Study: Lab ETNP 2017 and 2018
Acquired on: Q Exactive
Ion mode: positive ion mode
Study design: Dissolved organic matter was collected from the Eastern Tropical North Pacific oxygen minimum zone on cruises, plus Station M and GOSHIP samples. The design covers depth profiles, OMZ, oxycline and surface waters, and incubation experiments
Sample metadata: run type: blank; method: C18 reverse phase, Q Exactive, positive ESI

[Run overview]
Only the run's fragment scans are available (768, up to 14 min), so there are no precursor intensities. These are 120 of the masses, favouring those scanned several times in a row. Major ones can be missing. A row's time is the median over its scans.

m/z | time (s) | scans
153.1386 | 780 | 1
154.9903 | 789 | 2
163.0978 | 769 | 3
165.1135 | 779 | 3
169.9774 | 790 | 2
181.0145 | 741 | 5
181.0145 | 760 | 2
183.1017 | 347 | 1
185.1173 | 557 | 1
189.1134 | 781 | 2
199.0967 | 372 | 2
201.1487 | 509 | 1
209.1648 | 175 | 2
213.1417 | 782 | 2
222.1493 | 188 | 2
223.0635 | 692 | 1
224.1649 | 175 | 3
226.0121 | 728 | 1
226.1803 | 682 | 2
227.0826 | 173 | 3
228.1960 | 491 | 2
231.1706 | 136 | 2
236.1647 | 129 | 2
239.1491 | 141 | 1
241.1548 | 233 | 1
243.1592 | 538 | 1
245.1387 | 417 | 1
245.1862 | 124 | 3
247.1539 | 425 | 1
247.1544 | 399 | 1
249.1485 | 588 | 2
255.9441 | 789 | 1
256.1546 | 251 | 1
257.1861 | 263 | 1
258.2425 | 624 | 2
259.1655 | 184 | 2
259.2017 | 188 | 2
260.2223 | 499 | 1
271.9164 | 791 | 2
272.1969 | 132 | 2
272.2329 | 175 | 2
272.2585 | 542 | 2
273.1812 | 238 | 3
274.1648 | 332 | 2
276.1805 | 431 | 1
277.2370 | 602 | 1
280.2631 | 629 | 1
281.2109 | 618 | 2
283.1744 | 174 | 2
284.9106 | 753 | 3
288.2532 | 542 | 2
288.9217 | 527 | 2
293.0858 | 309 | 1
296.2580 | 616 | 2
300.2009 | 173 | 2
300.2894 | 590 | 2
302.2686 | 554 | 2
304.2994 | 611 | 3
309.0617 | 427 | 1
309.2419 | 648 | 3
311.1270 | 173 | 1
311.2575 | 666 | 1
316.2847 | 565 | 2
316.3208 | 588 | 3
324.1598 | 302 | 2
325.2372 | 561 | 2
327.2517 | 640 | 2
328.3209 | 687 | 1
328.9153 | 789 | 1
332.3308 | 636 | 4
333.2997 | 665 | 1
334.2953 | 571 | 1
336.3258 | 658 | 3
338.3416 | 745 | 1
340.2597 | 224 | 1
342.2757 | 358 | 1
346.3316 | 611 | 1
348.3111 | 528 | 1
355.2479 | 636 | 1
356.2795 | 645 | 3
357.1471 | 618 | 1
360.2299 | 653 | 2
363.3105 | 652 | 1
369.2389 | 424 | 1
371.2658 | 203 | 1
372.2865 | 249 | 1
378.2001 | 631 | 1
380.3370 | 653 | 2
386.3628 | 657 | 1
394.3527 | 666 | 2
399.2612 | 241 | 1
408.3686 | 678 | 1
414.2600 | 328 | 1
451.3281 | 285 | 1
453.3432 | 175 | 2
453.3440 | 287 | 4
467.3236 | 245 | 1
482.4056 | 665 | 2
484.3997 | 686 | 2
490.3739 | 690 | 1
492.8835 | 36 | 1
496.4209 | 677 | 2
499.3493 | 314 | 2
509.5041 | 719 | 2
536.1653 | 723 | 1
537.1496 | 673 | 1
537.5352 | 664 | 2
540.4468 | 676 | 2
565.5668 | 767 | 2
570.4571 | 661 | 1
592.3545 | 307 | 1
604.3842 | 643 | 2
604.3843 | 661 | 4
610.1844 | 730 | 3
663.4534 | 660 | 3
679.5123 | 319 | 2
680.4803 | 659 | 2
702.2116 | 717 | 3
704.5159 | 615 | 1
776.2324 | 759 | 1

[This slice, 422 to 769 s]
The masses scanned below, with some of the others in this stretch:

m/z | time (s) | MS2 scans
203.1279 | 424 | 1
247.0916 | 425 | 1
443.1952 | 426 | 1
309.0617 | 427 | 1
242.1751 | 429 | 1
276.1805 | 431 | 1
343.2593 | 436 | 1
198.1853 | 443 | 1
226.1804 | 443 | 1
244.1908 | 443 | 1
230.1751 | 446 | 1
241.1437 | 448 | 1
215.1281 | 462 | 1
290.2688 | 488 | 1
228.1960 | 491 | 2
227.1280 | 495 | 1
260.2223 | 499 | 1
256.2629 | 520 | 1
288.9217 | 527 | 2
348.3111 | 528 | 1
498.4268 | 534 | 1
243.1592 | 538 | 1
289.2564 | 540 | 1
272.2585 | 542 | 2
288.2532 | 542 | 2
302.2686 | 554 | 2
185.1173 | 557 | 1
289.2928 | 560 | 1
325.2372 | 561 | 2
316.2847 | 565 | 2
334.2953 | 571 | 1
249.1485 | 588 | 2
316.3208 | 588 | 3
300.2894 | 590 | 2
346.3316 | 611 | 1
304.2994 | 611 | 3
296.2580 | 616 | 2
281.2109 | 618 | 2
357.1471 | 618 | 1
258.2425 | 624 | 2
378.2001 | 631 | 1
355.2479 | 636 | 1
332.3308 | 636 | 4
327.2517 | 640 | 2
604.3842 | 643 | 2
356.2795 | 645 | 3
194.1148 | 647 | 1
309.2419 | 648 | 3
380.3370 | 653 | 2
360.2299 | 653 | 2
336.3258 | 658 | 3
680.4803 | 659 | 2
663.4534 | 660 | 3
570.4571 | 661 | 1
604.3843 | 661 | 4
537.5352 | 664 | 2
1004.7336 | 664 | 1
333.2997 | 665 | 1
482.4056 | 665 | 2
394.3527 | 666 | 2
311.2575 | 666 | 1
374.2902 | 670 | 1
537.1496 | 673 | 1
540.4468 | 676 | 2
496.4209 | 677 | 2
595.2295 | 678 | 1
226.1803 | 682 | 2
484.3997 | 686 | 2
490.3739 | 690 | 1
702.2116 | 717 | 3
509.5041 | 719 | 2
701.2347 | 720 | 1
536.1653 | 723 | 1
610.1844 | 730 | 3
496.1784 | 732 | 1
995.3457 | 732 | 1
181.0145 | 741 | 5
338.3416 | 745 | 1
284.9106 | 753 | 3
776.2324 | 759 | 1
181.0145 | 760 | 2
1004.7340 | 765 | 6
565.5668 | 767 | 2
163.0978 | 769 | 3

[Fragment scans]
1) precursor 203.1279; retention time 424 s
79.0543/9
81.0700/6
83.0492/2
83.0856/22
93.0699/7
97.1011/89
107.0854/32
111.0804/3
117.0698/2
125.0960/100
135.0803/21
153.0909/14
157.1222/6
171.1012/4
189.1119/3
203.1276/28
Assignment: [M+H]+ of C10H18O4; a weak lead is COC(=O)CCCCCCCC(=O)O or something close to it.
Annotated peaks: 203.1276 C10H19O4+ precursor | 157.1222 C9H17O2+ | 153.0909 C9H13O2+ | 135.0803 C9H11O+ | 125.0960 C8H13O+ | 107.0854 C8H11+ | 97.1011 C7H13+ | 93.0699 C7H9+ | 83.0856 C6H11+ | 81.0700 C6H9+ | 79.0543 C6H7+
Candidates for C10H18O4 [M+H]+, with the chance of each: COC(=O)CCCCCCCC(=O)O 0.39 | Sebacic acid, O=C(O)CCCCCCCCC(=O)O 0.09 | other 0.52

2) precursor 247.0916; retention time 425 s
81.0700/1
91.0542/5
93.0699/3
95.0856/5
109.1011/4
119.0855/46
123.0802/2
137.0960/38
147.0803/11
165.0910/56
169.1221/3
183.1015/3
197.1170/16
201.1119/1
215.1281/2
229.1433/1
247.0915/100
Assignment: Comes out with scan 1, and the two masses fit one molecule, C10H18O4, as [M+H]+ there and [M+2Na-H]+ here. Going by this scan only: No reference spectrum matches. Tentative formulas, best first: C11H20O2PS+, score 0.13. By mass alone: 119.0855 C9H11+, 95.0856 C7H11+, 91.0542 C7H7+.

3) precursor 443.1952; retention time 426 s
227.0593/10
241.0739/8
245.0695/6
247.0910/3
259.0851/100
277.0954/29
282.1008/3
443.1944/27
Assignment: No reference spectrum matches. Tentative formulas, best first: C19H31N4O6S+, score 0.11.

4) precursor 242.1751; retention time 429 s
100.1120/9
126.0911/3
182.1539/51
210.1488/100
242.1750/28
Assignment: Ion C13H24NO3+, likely [M+H]+ of C13H23NO3; structure open.
Annotated peaks: 242.1750 C13H24NO3+ precursor | 210.1488 C12H20NO2+ | 182.1539 C11H20NO+ | 100.1120 C6H14N+

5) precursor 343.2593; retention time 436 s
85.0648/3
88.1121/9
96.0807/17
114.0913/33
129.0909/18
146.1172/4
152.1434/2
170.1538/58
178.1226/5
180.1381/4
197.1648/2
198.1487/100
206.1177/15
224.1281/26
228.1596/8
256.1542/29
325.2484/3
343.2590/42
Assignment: Ion C18H35N2O4+, likely [M+H]+ of C18H34N2O4; structure open.
Annotated peaks: 343.2590 C18H35N2O4+ precursor | 256.1542 C13H22NO4+ | 228.1596 C12H22NO3+ | 198.1487 C11H20NO2+ | 178.1226 C11H16NO+ | 170.1538 C10H20NO+ | 129.0909 C7H13O2+ | 114.0913 C6H12NO+ | 96.0807 C6H10N+ | 88.1121 C5H14N+
Candidates for C18H34N2O4 [M+H]+, with the chance of each: CCCCCNC(=O)CCCCC(=O)NCCCCCC(=O)OC (in silico) 0.18 | other 0.82

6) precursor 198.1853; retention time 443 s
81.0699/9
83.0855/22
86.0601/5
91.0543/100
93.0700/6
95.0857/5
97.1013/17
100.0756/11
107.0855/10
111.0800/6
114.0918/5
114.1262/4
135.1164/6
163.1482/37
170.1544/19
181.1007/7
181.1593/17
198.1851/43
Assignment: The ion is C12H24NO+.
Annotated peaks: 198.1851 C12H24NO+ precursor | 181.1593 C12H21O+ | 170.1544 C10H20NO+ | 163.1482 C12H19+ | 135.1164 C10H15+ | 114.0918 C6H12NO+ | 111.0800 C7H11O+ | 107.0855 C8H11+ | 100.0756 C5H10NO+ | 97.1013 C7H13+ | 95.0857 C7H11+ | 93.0700 C7H9+ | 91.0543 C7H7+ | 86.0601 C4H8NO+ | 83.0855 C6H11+ | 81.0699 C6H9+

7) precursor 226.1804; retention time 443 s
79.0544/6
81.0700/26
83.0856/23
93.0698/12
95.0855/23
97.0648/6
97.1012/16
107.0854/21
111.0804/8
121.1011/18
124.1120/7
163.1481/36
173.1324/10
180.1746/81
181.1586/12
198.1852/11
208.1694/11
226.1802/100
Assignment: Level 3: related to the [M+H-H2O]+ ion of Brassylic acid, O=C(O)CCCCCCCCCCCC(=O)O, with +HN -O (-0.9840 Da). Ion formula C13H24NO2+. Most simply O replaced by NH (such as acid to amide), position undetermined. The link is tentative.
Annotated peaks: 226.1802 C13H24NO2+ precursor | 208.1694 C13H22NO+ | 181.1586 C12H21O+ | 180.1746 C12H22N+ | 173.1324 C13H17+ | 163.1481 C12H19+ | 124.1120 C8H14N+ | 121.1011 C9H13+ | 111.0804 C7H11O+ | 107.0854 C8H11+ | 97.1012 C7H13+ | 97.0648 C6H9O+ | 95.0855 C7H11+ | 93.0698 C7H9+ | 83.0856 C6H11+ | 81.0700 C6H9+ | 79.0544 C6H7+

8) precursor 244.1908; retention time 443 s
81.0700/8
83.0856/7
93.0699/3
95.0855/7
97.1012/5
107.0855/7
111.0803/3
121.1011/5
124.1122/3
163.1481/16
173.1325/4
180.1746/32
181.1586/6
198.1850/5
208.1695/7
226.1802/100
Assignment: Ion C13H26NO3+, likely [M+H]+ of C13H25NO3; structure open. Likely class: Fatty Acyls.
Annotated peaks: 226.1802 C13H24NO2+ | 208.1695 C13H22NO+ | 198.1850 C12H24NO+ | 181.1586 C12H21O+ | 180.1746 C12H22N+ | 173.1325 C13H17+ | 163.1481 C12H19+ | 121.1011 C9H13+ | 107.0855 C8H11+ | 97.1012 C7H13+ | 95.0855 C7H11+ | 83.0856 C6H11+ | 81.0700 C6H9+
Candidates for C13H25NO3 [M+H]+, with the chance of each: 13-amino-13-oxotridecanoic acid, NC(=O)CCCCCCCCCCCC(=O)O (in silico) 0.21 | other 0.79

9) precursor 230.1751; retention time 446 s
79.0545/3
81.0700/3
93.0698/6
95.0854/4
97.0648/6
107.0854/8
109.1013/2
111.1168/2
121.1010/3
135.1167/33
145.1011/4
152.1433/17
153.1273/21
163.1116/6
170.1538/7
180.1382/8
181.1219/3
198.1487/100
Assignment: Ion C12H24NO3+, likely [M+H]+ of C12H23NO3; structure open. Likely class: Fatty Acyls.
Annotated peaks: 198.1487 C11H20NO2+ | 180.1382 C11H18NO+ | 170.1538 C10H20NO+ | 163.1116 C11H15O+ | 153.1273 C10H17O+ | 152.1433 C10H18N+ | 135.1167 C10H15+ | 107.0854 C8H11+ | 97.0648 C6H9O+ | 93.0698 C7H9+

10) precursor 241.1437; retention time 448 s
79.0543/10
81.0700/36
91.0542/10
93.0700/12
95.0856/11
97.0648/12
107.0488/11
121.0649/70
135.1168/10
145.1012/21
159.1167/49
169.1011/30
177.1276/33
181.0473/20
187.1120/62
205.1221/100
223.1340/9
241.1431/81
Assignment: Ion C13H21O4+, likely [M+H]+ of C13H20O4; structure open.
Annotated peaks: 241.1431 C13H21O4+ precursor | 223.1340 C13H19O3+ | 205.1221 C13H17O2+ | 187.1120 C13H15O+ | 177.1276 C12H17O+ | 169.1011 C13H13+ | 159.1167 C12H15+ | 145.1012 C11H13+ | 135.1168 C10H15+ | 121.0649 C8H9O+ | 107.0488 C7H7O+ | 97.0648 C6H9O+ | 95.0856 C7H11+ | 93.0700 C7H9+ | 91.0542 C7H7+ | 81.0700 C6H9+ | 79.0543 C6H7+

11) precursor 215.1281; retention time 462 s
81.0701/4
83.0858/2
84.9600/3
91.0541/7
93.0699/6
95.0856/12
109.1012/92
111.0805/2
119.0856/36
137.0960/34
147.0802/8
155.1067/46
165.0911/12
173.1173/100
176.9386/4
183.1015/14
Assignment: Ion C11H19O4+, likely [M+H]+ of C11H18O4; structure open.
Annotated peaks: 183.1015 C10H15O3+ | 173.1173 C9H17O3+ | 165.0911 C10H13O2+ | 155.1067 C9H15O2+ | 147.0802 C10H11O+ | 137.0960 C9H13O+ | 119.0856 C9H11+ | 109.1012 C8H13+ | 95.0856 C7H11+ | 93.0699 C7H9+ | 91.0541 C7H7+

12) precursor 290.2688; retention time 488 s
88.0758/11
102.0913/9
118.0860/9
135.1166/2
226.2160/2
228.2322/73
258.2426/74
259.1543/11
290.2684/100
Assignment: Ion C16H36NO3+, likely [M+H]+ of C16H35NO3; structure open.
Annotated peaks: 290.2684 C16H36NO3+ precursor | 258.2426 C15H32NO2+ | 228.2322 C14H30NO+ | 118.0860 C5H12NO2+ | 102.0913 C5H12NO+ | 88.0758 C4H10NO+

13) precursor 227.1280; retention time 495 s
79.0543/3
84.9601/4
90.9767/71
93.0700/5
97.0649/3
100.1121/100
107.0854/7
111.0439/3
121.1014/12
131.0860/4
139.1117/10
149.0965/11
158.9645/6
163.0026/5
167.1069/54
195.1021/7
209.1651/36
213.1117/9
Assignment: Best ion formula, uncertain: C12H19O4+. Much of the strong signal is not assigned to this ion.

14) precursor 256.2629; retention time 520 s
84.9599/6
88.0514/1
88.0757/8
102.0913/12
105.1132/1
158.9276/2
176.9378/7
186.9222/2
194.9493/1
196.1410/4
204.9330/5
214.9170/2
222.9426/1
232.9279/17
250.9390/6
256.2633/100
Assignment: The ion is C16H34NO+.

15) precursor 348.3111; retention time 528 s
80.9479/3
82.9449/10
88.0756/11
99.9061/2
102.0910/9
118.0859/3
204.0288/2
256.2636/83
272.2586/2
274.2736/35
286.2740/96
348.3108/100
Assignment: Best ion formula, uncertain: C19H42NO4+.
Annotated peaks: 348.3108 C19H42NO4+ precursor | 286.2740 C17H36NO2+ | 274.2736 C16H36NO2+ | 256.2636 C16H34NO+ | 102.0910 C5H12NO+ | 88.0756 C4H10NO+

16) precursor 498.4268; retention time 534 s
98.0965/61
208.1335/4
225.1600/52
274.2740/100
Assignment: Best ion formula, uncertain: C28H56N3O4+.
Annotated peaks: 274.2740 C16H36NO2+ | 225.1600 C12H21N2O2+ | 208.1335 C12H18NO2+ | 98.0965 C6H12N+

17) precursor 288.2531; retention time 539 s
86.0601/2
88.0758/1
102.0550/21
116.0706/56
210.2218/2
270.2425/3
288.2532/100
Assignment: [M+H]+ of C16H33NO3; a weak lead is 2-(dodecylamino)-3-hydroxybutanoic acid, CCCCCCCCCCCCNC(C(=O)O)C(C)O or something close to it.
Annotated peaks: 288.2532 C16H34NO3+ precursor | 270.2425 C16H32NO2+ | 210.2218 C14H28N+ | 116.0706 C5H10NO2+ | 102.0550 C4H8NO2+

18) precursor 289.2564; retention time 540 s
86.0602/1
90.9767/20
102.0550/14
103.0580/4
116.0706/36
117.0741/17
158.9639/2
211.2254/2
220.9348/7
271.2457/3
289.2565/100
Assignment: [M+H]+ of C16H33NO3; a weak lead is 2-(dodecylamino)-3-hydroxybutanoic acid, CCCCCCCCCCCCNC(C(=O)O)C(C)O or something close to it. What was isolated is the M+1 isotope of that ion.

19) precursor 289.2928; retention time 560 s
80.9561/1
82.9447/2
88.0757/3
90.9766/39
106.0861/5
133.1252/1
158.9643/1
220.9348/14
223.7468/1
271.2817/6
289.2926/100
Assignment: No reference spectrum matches. No formula scored well. Losses from the precursor: H2O to 271.2817. By mass alone: 88.0757 C4H10NO+.

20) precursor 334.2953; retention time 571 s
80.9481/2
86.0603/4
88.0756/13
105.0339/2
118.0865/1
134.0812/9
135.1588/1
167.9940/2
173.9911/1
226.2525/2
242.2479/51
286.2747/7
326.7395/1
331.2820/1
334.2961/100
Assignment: Ion C18H40NO4+, likely [M+H]+ of C18H39NO4; structure open.
Annotated peaks: 334.2961 C18H40NO4+ precursor | 286.2747 C17H36NO2+ | 242.2479 C15H32NO+ | 134.0812 C5H12NO3+ | 88.0756 C4H10NO+ | 86.0603 C4H8NO+
Candidates for C18H39NO4 [M+H]+, with the chance of each: CCCCCCCCCCCC[N+]([O-])(CCO)CCOCCO (in silico) 0.12 | 3-[2,3-dihydroxypropyl(dodecyl)amino]propane-1,2-diol, CCCCCCCCCCCCN(CC(O)CO)CC(O)CO 0.12 | other 0.76

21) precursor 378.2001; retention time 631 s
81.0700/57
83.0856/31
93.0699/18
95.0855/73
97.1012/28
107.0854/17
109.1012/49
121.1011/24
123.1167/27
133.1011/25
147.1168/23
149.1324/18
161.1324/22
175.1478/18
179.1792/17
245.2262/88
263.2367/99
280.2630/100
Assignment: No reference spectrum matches. No formula scored well. By mass alone: 161.1324 C12H17+, 149.1324 C11H17+, 147.1168 C11H15+, 133.1011 C10H13+, 123.1167 C9H15+, 121.1011 C9H13+, 109.1012 C8H13+, 107.0854 C8H11+, 97.1012 C7H13+, 95.0855 C7H11+, 93.0699 C7H9+, 83.0856 C6H11+, 81.0700 C6H9+.

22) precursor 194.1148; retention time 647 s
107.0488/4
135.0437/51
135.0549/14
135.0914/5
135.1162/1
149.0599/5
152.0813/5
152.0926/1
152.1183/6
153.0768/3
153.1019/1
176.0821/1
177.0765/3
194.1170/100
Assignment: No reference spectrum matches. No formula scored well. By mass alone: 152.0813 C7H10N3O+, 135.0914 C8H11N2+.

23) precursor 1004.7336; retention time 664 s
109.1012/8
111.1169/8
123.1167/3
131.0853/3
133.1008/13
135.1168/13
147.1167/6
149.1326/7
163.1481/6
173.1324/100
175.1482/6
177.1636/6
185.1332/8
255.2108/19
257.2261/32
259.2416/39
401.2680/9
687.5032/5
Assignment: Best ion formula, uncertain: C65H98NO7+.
Annotated peaks: 401.2680 C25H37O4+ | 259.2416 C19H31+ | 257.2261 C19H29+ | 255.2108 C19H27+ | 185.1332 C14H17+ | 177.1636 C13H21+ | 175.1482 C13H19+ | 173.1324 C13H17+ | 163.1481 C12H19+ | 149.1326 C11H17+ | 147.1167 C11H15+ | 135.1168 C10H15+ | 133.1008 C10H13+ | 111.1169 C8H15+ | 109.1012 C8H13+

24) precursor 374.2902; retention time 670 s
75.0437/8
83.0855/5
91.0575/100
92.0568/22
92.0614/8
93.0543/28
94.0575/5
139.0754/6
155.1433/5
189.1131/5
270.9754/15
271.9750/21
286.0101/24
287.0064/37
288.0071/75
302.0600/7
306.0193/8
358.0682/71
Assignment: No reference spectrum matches. No formula scored well. By mass alone: 155.1433 C10H19O+, 93.0543 C3H9O3+, 83.0855 C6H11+, 75.0437 C3H7O2+.

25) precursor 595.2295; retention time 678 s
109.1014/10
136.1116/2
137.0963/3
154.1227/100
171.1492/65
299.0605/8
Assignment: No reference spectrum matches. Tentative formulas, best first: C31H35N2O10+, score 0.09. By mass alone: 154.1227 C9H16NO+, 109.1014 C8H13+.

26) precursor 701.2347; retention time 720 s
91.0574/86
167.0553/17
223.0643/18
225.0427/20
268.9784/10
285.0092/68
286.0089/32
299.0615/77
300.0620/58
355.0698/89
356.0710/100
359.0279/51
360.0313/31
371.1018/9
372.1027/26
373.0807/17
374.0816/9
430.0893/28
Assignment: Reads as siloxane background ion.

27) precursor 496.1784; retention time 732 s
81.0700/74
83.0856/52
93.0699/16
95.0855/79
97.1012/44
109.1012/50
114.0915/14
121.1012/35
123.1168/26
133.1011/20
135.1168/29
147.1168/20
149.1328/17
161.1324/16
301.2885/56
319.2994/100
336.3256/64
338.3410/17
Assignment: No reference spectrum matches. No formula scored well. By mass alone: 161.1324 C12H17+, 149.1328 C11H17+, 147.1168 C11H15+, 135.1168 C10H15+, 133.1011 C10H13+, 123.1168 C9H15+, 121.1012 C9H13+, 114.0915 C6H12NO+, 109.1012 C8H13+, 97.1012 C7H13+, 95.0855 C7H11+, 93.0699 C7H9+, 83.0856 C6H11+, 81.0700 C6H9+.

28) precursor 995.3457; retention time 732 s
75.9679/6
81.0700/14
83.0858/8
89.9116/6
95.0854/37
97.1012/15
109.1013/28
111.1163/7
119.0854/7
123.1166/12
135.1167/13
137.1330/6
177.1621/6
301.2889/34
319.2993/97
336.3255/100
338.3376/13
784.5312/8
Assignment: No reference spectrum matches. No formula scored well. By mass alone: 137.1330 C10H17+, 135.1167 C10H15+, 123.1166 C9H15+, 119.0854 C9H11+, 111.1163 C8H15+, 109.1013 C8H13+, 97.1012 C7H13+, 95.0854 C7H11+, 83.0858 C6H11+, 81.0700 C6H9+.

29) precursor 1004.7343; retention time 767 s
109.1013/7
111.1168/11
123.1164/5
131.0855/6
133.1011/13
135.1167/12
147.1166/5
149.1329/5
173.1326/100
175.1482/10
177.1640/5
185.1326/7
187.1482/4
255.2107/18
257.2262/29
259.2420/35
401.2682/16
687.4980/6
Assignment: Best ion formula, uncertain: C65H98NO7+.
Annotated peaks: 687.4980 C45H67O5+ | 401.2682 C25H37O4+ | 259.2420 C19H31+ | 257.2262 C19H29+ | 255.2107 C19H27+ | 185.1326 C14H17+ | 177.1640 C13H21+ | 175.1482 C13H19+ | 173.1326 C13H17+ | 149.1329 C11H17+ | 147.1166 C11H15+ | 135.1167 C10H15+ | 133.1011 C10H13+ | 131.0855 C10H11+ | 123.1164 C9H15+ | 111.1168 C8H15+ | 109.1013 C8H13+

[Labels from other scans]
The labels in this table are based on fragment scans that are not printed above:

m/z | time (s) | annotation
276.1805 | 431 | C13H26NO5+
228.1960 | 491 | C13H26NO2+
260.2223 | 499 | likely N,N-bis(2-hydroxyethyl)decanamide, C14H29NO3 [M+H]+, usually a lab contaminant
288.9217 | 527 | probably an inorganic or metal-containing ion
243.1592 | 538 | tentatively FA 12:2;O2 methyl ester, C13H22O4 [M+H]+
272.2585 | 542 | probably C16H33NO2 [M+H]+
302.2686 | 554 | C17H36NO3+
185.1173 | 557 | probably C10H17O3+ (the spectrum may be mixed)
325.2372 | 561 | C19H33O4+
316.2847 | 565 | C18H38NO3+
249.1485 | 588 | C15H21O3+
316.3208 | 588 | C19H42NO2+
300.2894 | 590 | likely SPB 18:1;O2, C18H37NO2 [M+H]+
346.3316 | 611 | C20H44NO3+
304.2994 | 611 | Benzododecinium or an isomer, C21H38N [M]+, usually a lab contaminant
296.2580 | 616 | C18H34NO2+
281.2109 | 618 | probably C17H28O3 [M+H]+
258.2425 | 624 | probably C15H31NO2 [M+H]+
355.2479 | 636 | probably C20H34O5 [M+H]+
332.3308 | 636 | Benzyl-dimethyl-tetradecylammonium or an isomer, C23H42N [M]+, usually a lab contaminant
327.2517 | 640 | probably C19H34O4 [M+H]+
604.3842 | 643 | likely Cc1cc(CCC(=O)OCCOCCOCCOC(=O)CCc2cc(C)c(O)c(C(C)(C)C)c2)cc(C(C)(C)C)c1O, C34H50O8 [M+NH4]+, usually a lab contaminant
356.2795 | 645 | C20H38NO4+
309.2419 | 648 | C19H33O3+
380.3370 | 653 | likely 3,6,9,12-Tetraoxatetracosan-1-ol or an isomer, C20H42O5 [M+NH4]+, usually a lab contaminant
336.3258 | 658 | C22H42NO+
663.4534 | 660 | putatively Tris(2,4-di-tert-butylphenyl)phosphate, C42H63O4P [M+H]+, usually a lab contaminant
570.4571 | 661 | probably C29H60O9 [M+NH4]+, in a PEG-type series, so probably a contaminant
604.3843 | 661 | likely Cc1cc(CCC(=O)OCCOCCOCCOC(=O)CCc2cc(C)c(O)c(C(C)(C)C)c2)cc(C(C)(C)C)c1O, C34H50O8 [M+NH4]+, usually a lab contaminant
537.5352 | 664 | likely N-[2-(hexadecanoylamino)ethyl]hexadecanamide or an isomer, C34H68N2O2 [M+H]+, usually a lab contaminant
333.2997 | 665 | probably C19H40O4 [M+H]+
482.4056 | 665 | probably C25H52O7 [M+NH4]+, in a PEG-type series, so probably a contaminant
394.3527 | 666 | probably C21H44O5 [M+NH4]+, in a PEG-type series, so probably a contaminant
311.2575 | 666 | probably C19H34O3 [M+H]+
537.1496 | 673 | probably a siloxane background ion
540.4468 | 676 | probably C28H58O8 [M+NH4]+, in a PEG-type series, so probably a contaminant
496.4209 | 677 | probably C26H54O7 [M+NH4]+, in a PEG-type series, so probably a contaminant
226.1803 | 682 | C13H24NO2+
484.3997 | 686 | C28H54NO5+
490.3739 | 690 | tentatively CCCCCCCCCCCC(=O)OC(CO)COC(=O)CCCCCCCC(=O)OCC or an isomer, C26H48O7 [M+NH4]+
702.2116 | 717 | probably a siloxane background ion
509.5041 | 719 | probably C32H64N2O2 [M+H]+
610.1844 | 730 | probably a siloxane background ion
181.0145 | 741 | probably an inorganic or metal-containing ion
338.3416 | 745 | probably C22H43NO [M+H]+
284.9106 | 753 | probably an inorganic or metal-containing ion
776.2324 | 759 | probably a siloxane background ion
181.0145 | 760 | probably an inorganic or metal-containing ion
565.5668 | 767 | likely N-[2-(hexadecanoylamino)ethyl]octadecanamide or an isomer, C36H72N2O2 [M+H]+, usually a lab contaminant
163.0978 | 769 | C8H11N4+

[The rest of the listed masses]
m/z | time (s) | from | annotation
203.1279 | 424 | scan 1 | tentatively COC(=O)CCCCCCCC(=O)O or an isomer, C10H18O4 [M+H]+
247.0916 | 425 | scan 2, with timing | probably [M+2Na-H]+ of the molecule that gives 203.1279 (tentatively COC(=O)CCCCCCCC(=O)O or an isomer)
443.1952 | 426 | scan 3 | unassigned
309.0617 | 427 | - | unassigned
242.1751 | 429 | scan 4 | probably C13H23NO3 [M+H]+
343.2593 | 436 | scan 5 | probably C18H34N2O4 [M+H]+
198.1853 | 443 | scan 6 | C12H24NO+
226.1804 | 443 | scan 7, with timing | probably [M+H-H2O]+ of the molecule that gives 244.1908 (C13H25NO3)
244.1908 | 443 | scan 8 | probably C13H25NO3 [M+H]+
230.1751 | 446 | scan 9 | probably C12H23NO3 [M+H]+
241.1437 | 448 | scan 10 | probably C13H20O4 [M+H]+
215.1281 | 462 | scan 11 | probably C11H18O4 [M+H]+
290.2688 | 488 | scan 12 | probably C16H35NO3 [M+H]+
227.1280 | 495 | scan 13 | tentatively C12H19O4+ (the spectrum may be mixed)
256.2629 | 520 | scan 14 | probably C16H34NO+
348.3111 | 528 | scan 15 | tentatively C19H42NO4+
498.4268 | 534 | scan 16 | tentatively C28H56N3O4+
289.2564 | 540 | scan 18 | perhaps an isotope peak of C16H34NO3+
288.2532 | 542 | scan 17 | tentatively 2-(dodecylamino)-3-hydroxybutanoic acid or an isomer, C16H33NO3 [M+H]+
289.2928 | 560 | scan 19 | unassigned
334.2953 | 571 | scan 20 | probably C18H39NO4 [M+H]+
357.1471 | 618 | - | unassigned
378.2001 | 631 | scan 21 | unassigned
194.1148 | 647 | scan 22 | unassigned
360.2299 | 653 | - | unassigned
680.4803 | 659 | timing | probably [M+NH4]+ of the molecule that gives 663.4534 (putatively Tris(2,4-di-tert-butylphenyl)phosphate), usually a lab contaminant
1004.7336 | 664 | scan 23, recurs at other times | tentatively C65H98NO7+ (perhaps background, or a peak's tail)
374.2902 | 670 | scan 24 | unassigned
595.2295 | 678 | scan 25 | unassigned
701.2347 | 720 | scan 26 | probably a siloxane background ion
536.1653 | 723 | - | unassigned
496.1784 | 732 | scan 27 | unassigned
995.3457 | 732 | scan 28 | unassigned
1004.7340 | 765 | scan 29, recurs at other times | tentatively C65H98NO7+ (perhaps background, or a peak's tail)

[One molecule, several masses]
- At 424 s, 2 masses probably come from one molecule, tentatively COC(=O)CCCCCCCC(=O)O or an isomer (C10H18O4): 203.1279 [M+H]+ and 247.0916 [M+2Na-H]+.
- At 443 s, 2 masses probably come from one molecule, C13H25NO3: 244.1908 [M+H]+ and 226.1804 [M+H-H2O]+.
- At 660 s, 2 masses probably come from one molecule, putatively Tris(2,4-di-tert-butylphenyl)phosphate (C42H63O4P), usually a lab contaminant: 663.4534 [M+H]+ and 680.4803 [M+NH4]+.